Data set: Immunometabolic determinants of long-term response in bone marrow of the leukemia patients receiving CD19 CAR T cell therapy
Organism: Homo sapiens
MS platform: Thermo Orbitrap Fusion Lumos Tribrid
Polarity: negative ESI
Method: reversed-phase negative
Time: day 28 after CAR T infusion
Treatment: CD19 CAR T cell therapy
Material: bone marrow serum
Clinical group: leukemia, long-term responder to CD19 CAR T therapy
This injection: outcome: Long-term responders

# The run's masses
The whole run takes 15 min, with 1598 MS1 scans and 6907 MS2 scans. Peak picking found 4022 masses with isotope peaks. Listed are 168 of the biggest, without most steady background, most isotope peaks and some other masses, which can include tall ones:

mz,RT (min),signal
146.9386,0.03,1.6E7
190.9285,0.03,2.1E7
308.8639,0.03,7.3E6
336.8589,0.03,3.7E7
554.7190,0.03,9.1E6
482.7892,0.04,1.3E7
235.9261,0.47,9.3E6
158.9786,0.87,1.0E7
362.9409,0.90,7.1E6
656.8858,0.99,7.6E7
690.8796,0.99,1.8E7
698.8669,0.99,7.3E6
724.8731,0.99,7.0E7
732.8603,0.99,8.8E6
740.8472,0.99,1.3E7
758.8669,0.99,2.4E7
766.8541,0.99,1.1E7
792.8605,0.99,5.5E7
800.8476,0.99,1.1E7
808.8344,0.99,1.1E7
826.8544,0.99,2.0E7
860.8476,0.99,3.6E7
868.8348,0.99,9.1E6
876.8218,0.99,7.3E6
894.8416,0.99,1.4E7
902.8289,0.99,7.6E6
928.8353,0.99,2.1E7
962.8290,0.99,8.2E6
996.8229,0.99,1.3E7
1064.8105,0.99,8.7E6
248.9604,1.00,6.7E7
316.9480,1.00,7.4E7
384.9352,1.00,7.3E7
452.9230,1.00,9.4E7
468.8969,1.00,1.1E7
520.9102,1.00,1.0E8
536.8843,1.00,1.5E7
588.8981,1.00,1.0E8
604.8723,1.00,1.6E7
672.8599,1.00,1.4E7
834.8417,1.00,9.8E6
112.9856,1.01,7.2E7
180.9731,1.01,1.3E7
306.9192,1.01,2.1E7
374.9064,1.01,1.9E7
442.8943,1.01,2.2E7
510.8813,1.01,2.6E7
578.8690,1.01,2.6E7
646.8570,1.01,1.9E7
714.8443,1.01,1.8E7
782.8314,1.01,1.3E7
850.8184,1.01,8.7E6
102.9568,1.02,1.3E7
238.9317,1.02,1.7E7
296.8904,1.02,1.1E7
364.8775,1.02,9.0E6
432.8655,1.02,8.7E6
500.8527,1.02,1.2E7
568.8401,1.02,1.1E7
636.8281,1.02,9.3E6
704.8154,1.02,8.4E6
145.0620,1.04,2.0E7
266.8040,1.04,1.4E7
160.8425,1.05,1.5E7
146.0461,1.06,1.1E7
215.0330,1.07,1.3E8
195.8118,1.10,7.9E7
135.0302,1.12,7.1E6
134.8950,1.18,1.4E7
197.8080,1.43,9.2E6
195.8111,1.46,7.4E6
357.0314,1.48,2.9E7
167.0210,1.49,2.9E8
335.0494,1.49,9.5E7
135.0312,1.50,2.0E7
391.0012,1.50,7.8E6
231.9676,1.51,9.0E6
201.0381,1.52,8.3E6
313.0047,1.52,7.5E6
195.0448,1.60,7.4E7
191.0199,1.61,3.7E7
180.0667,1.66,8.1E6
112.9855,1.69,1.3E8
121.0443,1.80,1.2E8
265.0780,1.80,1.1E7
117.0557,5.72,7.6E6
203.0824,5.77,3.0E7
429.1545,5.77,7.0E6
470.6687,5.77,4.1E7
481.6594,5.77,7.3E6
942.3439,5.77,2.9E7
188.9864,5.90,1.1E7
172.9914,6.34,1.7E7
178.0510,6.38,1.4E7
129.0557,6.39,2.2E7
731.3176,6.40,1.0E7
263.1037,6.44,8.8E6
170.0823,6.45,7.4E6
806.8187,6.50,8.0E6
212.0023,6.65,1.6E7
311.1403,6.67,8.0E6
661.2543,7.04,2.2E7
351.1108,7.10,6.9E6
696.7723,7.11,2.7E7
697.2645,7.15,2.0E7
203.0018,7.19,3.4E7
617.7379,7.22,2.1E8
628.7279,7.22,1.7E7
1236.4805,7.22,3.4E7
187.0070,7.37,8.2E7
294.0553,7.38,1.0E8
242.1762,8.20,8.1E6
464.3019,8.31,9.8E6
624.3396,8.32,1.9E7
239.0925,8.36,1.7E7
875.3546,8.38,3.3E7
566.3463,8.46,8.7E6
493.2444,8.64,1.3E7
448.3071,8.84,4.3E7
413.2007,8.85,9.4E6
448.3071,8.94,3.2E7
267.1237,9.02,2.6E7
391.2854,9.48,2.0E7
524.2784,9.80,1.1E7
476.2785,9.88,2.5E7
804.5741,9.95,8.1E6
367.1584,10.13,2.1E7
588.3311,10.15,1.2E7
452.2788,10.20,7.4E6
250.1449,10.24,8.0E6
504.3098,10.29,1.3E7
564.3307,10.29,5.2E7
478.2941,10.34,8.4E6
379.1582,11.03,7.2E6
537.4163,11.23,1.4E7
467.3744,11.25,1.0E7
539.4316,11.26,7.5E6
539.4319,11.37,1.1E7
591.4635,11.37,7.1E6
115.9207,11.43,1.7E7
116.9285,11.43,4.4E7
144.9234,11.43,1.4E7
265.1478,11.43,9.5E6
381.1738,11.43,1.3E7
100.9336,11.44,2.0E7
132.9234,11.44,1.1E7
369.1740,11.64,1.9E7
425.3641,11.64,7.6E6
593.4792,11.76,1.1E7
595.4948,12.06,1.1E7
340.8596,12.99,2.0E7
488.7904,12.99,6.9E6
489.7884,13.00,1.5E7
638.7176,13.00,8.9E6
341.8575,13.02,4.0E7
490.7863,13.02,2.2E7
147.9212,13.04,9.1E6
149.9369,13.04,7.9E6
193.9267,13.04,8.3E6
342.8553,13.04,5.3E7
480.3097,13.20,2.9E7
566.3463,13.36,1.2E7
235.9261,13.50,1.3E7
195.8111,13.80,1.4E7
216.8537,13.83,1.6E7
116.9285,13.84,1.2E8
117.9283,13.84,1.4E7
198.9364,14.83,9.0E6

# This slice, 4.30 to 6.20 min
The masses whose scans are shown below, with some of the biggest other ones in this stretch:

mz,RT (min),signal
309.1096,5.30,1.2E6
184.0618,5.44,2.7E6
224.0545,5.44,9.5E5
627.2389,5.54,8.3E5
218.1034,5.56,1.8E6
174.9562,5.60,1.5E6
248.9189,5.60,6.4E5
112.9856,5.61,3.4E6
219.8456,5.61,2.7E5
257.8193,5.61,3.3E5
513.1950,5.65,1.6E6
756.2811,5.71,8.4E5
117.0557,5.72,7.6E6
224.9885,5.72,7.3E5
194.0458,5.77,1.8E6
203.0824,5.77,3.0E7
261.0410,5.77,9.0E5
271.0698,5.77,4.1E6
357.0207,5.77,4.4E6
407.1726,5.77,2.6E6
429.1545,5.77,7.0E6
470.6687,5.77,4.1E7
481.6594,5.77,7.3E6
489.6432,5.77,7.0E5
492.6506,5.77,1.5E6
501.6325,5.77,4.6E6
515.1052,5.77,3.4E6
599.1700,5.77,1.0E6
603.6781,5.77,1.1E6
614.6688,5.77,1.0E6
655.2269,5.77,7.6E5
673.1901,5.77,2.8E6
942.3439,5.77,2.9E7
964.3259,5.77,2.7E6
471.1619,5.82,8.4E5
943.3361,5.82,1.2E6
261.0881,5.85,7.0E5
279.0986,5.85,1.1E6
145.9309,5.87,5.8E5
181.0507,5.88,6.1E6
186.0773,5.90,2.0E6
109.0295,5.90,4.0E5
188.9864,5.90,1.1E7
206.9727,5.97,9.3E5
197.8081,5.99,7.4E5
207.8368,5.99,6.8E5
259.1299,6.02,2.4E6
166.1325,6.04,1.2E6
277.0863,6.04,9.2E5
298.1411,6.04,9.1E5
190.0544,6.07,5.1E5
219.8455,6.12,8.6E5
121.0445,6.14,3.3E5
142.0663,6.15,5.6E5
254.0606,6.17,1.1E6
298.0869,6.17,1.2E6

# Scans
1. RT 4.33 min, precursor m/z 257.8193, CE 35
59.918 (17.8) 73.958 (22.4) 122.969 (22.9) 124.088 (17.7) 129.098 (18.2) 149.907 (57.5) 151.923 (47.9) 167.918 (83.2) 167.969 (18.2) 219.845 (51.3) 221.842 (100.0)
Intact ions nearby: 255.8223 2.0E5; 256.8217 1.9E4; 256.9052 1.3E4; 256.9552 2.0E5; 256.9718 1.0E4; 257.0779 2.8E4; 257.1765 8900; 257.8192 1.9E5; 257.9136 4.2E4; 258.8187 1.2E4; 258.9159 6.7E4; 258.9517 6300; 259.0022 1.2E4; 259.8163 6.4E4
Reads as inorganic or metal-containing ion.

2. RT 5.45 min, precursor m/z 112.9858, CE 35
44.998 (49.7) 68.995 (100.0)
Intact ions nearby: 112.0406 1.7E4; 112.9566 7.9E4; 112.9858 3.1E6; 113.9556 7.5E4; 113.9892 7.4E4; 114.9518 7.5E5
[M-H]- of C2HF3O2, probably Trifluoroacetic acid, O=C(O)C(F)(F)F. Likely class: Carboxylic acids and derivatives.
Candidates for C2HF3O2 [M-H]-, with the chance of each: Trifluoroacetic acid, O=C(O)C(F)(F)F, p=0.81 | other, p=0.19
Annotated peaks: 68.995 CF3- (loss of CO2)

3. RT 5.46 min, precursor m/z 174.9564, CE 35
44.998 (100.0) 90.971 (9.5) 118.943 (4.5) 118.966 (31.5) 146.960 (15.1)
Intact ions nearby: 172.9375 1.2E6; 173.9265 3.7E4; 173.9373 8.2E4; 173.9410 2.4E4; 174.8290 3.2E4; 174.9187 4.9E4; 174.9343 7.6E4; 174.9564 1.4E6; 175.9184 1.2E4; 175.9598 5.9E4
Reads as inorganic or metal-containing ion.

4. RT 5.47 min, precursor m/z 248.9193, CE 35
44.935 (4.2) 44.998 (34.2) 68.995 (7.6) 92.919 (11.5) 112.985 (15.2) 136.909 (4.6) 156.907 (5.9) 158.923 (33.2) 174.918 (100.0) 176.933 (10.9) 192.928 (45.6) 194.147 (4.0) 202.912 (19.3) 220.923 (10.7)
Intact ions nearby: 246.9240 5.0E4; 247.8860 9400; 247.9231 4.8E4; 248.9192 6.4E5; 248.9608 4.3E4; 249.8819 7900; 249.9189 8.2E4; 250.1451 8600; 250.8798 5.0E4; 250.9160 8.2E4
Reads as inorganic or metal-containing ion.

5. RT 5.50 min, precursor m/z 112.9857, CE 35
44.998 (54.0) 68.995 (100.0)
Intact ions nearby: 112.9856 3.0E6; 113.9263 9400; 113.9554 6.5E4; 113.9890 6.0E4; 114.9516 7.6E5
[M-H]- of C2HF3O2, probably Trifluoroacetic acid, O=C(O)C(F)(F)F. Likely class: Carboxylic acids and derivatives.
Candidates for C2HF3O2 [M-H]-, with the chance of each: Trifluoroacetic acid, O=C(O)C(F)(F)F, p=0.81 | other, p=0.19
Annotated peaks: 68.995 CF3- (loss of CO2)

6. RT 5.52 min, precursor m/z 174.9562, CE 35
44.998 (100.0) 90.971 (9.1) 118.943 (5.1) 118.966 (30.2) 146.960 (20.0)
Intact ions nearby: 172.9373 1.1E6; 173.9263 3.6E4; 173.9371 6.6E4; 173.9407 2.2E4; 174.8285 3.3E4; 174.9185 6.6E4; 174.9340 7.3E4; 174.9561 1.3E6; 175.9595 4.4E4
Reads as inorganic or metal-containing ion.

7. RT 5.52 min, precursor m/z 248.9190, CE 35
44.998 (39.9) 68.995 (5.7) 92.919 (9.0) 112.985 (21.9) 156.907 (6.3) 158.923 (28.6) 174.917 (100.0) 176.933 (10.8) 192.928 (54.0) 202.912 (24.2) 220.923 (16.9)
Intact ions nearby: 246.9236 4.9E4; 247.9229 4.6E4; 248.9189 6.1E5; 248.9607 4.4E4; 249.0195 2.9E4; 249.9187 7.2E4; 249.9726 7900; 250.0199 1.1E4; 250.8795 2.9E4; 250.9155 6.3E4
Reads as inorganic or metal-containing ion.

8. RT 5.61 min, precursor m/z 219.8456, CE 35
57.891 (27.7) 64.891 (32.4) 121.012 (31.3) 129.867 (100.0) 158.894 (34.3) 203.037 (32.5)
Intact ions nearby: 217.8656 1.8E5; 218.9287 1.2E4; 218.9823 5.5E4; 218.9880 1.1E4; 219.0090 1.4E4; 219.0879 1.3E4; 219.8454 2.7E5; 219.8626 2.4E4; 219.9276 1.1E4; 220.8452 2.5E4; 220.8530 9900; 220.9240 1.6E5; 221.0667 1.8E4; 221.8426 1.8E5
Reads as inorganic or metal-containing ion.

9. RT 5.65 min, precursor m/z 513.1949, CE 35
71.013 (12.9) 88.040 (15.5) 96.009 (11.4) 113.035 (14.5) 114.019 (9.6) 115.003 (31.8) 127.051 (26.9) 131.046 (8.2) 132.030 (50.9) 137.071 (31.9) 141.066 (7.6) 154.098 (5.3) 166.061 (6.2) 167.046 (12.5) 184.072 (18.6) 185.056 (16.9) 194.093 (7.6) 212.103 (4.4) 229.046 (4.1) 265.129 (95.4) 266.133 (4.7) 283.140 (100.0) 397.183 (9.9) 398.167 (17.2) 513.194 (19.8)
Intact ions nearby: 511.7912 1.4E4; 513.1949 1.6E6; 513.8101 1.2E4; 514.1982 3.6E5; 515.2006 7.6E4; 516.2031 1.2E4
Unassigned.

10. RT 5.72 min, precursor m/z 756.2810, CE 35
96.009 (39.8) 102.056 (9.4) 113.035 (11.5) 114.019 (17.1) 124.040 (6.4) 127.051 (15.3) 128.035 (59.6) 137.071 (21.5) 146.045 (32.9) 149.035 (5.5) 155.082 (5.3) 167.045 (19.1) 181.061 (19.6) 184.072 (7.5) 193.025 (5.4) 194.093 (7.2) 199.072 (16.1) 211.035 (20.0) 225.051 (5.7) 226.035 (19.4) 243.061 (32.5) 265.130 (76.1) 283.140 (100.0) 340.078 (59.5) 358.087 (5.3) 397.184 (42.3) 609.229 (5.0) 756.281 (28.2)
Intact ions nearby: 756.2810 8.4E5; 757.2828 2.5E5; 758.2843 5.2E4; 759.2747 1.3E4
Ranked ion formulas (unconfirmed): C26H51N3O20P- 0.10.

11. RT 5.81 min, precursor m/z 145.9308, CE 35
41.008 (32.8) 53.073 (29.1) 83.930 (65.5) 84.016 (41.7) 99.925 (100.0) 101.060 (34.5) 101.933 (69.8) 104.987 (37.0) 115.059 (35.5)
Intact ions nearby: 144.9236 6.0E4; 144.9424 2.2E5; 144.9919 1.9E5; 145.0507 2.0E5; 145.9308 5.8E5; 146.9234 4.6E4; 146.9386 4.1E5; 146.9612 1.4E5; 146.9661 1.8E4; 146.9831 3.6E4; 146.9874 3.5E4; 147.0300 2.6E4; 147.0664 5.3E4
Reads as inorganic or metal-containing ion.

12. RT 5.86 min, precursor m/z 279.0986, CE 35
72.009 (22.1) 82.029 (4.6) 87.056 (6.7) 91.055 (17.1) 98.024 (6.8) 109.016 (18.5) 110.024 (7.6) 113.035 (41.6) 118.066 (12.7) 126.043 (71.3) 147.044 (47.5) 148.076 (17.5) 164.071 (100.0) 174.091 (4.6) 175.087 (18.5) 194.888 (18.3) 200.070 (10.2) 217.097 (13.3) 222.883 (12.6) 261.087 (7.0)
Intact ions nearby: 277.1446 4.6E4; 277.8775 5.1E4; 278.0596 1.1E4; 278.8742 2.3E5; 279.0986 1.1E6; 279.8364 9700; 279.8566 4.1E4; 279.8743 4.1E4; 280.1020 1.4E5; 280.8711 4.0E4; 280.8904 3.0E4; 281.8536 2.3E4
Tentative: Asp-Phe (C13H16N2O5, [M-H]-), C(N)(CC(=O)O)C(O)=NC(Cc1ccccc1)C(=O)O, or a close isomer. Belongs to Organic acids and derivatives > Carboxylic acids and derivatives.
Annotated peaks: 261.087 C13H13N2O4- (loss of H2O) | 217.097 C12H13N2O2- (loss of CH2O3) | 200.070 C12H10NO2- (loss of CH5NO3) | 175.087 C10H11N2O- | 174.091 C11H12NO- | 164.071 C9H10NO2- | 148.076 C9H10NO- | 147.044 C9H7O2- | 126.043 C5H6N2O2-• | 118.066 C8H8N- | 113.035 C4H5N2O2- | 110.024 C5H4NO2- | 109.016 C5H3NO2-• | 98.024 C4H4NO2- | 91.055 C7H7- | 87.056 C3H7N2O- | 82.029 C4H4NO- | 72.009 C2H2NO2-

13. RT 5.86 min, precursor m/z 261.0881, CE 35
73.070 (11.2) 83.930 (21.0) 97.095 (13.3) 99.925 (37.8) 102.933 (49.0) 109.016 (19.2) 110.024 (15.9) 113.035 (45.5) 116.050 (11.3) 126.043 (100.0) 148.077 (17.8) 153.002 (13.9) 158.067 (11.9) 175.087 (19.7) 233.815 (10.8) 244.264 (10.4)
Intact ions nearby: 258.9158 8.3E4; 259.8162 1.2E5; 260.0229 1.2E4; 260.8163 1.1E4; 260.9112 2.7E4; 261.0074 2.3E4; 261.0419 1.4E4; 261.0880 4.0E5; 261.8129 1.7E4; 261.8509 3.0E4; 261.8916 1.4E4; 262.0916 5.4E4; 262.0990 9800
Appears at about the same time as scan 12, and the two masses fit one molecule, C13H16N2O5, as [M-H]- there and [M-H-H2O]- here. The ion is then C13H13N2O4-.
Candidates for C13H14N2O4 [M-H]-, with the chance of each: O=C(O)CC1NC(=O)C(Cc2ccccc2)NC1=O, p=0.31 | 2-(3-amino-2,5-dioxopyrrolidin-1-yl)-3-phenylpropanoic acid, NC1CC(=O)N(C(Cc2ccccc2)C(=O)O)C1=O, p=0.12 | other, p=0.57
Annotated peaks: 175.087 C10H11N2O- (loss of C3H2O3) | 148.077 C9H10NO- | 126.043 C5H6N2O2-• | 116.050 C8H6N- | 113.035 C4H5N2O2- | 110.024 C5H4NO2- | 109.016 C5H3NO2-•

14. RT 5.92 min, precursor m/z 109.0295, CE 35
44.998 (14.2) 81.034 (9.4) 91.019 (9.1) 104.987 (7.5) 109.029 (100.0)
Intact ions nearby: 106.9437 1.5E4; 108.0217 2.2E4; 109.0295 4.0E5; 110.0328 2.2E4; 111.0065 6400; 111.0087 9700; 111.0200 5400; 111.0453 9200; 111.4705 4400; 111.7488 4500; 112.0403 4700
[M-H]- of C6H6O2; a weak lead is Catechol, Oc1ccccc1O or something close to it.
Candidates for C6H6O2 [M-H]-, with the chance of each: Catechol, Oc1ccccc1O, p=0.41 | 2,4-Hexadienedial, O=CC=CC=CC=O, p=0.13 | Hydroquinone, Oc1ccc(O)cc1, p=0.08 | 4-methylidenepent-2-enedial, C=C(C=O)C=CC=O, p=0.06 | other, p=0.32
Annotated peaks: 109.029 C6H5O2- precursor | 81.034 C5H5O- (loss of CO) | 44.998 CHO2- (loss of C5H4)

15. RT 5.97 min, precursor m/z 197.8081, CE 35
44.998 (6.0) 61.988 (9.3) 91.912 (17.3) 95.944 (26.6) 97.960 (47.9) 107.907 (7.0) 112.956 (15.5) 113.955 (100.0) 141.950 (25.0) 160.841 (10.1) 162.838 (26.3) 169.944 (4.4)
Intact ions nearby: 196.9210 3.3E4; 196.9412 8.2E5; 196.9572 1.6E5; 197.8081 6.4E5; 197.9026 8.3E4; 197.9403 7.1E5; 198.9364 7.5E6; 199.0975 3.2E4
Reads as inorganic or metal-containing ion. The spectrum may be mixed.

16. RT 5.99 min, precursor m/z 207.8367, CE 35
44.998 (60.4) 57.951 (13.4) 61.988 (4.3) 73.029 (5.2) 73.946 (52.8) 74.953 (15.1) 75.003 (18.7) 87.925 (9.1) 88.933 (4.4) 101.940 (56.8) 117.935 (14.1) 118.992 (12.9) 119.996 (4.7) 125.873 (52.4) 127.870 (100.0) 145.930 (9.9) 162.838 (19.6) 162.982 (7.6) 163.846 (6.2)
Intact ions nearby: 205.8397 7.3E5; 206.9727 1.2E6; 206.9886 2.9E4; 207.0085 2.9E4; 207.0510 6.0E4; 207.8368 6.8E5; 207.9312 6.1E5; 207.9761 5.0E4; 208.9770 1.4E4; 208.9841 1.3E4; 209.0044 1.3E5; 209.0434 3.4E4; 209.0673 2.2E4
Reads as inorganic or metal-containing ion. The spectrum may be mixed.

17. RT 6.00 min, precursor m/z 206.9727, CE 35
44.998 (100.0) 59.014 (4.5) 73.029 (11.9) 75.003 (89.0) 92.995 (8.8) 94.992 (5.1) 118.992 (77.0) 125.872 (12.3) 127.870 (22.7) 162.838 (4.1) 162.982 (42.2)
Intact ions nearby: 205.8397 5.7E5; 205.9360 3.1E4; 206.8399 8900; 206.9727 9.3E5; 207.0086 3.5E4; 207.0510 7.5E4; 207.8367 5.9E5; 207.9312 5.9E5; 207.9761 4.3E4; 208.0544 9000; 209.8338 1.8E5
Precursor loses CO2 to 162.982.

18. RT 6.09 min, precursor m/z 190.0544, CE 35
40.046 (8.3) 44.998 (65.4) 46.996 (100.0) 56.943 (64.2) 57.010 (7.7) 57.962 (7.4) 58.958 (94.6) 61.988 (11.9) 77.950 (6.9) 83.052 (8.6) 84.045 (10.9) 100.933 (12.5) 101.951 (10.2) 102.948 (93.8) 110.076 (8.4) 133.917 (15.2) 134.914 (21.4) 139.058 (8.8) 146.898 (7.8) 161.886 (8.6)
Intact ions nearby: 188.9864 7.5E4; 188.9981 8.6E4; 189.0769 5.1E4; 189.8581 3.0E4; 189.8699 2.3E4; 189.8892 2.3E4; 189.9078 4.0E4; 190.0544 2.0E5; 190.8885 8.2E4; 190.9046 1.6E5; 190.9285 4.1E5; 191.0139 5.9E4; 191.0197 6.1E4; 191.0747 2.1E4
The ion is C7H12NO3S-. Some main peaks are unassigned, so the spectrum may be mixed.

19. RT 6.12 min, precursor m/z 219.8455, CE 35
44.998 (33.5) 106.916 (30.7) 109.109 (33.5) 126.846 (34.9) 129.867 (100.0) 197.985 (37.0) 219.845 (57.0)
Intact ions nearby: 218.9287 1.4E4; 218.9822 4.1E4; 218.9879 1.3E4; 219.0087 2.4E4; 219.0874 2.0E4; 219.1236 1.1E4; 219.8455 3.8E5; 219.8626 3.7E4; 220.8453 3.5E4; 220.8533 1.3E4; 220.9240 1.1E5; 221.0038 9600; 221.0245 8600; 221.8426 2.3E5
Reads as inorganic or metal-containing ion.

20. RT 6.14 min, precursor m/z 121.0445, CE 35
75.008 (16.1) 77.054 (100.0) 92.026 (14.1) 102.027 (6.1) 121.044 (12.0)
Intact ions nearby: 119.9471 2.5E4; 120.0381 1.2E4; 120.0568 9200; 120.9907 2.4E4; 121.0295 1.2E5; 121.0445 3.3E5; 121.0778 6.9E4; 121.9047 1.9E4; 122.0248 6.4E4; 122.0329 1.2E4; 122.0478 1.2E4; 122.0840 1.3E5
Precursor loses CO2 to 77.054.

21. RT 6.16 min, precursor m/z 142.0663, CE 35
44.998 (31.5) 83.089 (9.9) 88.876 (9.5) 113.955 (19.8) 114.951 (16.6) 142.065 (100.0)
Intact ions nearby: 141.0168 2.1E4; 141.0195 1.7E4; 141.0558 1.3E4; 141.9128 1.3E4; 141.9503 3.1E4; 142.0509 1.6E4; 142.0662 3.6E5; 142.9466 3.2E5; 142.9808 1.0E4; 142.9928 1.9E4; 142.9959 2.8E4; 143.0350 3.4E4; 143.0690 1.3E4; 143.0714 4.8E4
Best ion formula, uncertain: C10H8N-.

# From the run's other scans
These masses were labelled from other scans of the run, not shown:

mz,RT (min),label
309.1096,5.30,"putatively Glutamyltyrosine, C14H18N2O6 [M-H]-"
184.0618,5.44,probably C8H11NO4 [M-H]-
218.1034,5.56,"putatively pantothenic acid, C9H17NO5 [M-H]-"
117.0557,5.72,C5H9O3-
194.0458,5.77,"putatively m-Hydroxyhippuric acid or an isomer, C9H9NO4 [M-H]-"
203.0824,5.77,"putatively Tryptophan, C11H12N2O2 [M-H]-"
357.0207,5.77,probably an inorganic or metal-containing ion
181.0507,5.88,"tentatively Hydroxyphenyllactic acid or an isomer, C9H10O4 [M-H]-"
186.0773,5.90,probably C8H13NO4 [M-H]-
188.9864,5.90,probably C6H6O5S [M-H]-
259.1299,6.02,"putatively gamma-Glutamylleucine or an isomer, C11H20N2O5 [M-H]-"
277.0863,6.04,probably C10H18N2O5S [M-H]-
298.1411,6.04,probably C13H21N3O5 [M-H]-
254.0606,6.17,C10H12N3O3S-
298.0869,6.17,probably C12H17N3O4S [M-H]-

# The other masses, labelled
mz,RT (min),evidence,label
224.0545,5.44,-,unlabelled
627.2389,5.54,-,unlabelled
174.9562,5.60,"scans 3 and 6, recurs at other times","probably an inorganic or metal-containing ion (perhaps background, or a peak's tail)"
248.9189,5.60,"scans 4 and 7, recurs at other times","probably an inorganic or metal-containing ion (perhaps background, or a peak's tail)"
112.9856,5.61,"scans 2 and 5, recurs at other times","likely Trifluoroacetic acid, C2HF3O2 [M-H]-, usually a lab contaminant (perhaps background, or a peak's tail)"
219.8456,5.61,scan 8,probably an inorganic or metal-containing ion
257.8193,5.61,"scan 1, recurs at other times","probably an inorganic or metal-containing ion (perhaps background, or a peak's tail)"
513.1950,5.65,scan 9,unlabelled
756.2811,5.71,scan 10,unlabelled
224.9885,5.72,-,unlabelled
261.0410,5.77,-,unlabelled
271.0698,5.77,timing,probably [M-H+HCOONa]- of the molecule that gives 203.0824 (putatively Tryptophan)
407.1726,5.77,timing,probably [2M-H]- of the molecule that gives 203.0824 (putatively Tryptophan)
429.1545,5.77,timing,probably [2M+Na-2H]- of the molecule that gives 203.0824 (putatively Tryptophan)
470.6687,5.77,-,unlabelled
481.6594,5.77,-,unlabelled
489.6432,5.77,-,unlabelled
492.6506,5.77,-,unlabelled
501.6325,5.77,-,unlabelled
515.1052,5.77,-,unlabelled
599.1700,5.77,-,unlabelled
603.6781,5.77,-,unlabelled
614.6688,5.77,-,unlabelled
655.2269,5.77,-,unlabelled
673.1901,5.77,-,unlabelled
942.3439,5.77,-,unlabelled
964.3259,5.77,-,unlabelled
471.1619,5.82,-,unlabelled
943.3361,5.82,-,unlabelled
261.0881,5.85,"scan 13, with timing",probably [M-H-H2O]- of the molecule that gives 279.0986 (tentatively Asp-Phe or an isomer)
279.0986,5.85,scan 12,"tentatively Asp-Phe or an isomer, C13H16N2O5 [M-H]-"
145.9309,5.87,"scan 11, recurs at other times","probably an inorganic or metal-containing ion (perhaps background, or a peak's tail)"
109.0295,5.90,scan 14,"tentatively Catechol or an isomer, C6H6O2 [M-H]-"
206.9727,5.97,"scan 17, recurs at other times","unlabelled (perhaps background, or a peak's tail)"
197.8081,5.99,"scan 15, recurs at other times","probably an inorganic or metal-containing ion (perhaps background, or a peak's tail)"
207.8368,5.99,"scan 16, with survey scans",probably an isotope peak of 205.8398
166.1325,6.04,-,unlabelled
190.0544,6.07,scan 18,probably C7H12NO3S- (the spectrum may be mixed)
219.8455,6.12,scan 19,probably an inorganic or metal-containing ion
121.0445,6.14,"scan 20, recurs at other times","unlabelled (perhaps background, or a peak's tail)"
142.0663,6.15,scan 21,tentatively C10H8N-

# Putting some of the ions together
- At 5.77 min, 4 masses probably come from one molecule, putatively Tryptophan (C11H12N2O2): 203.0824 [M-H]-, 271.0698 [M-H+HCOONa]-, 407.1726 [2M-H]- and 429.1545 [2M+Na-2H]-.
- At 5.85 min, 2 masses probably come from one molecule, tentatively Asp-Phe or an isomer (C13H16N2O5): 279.0986 [M-H]- and 261.0881 [M-H-H2O]-.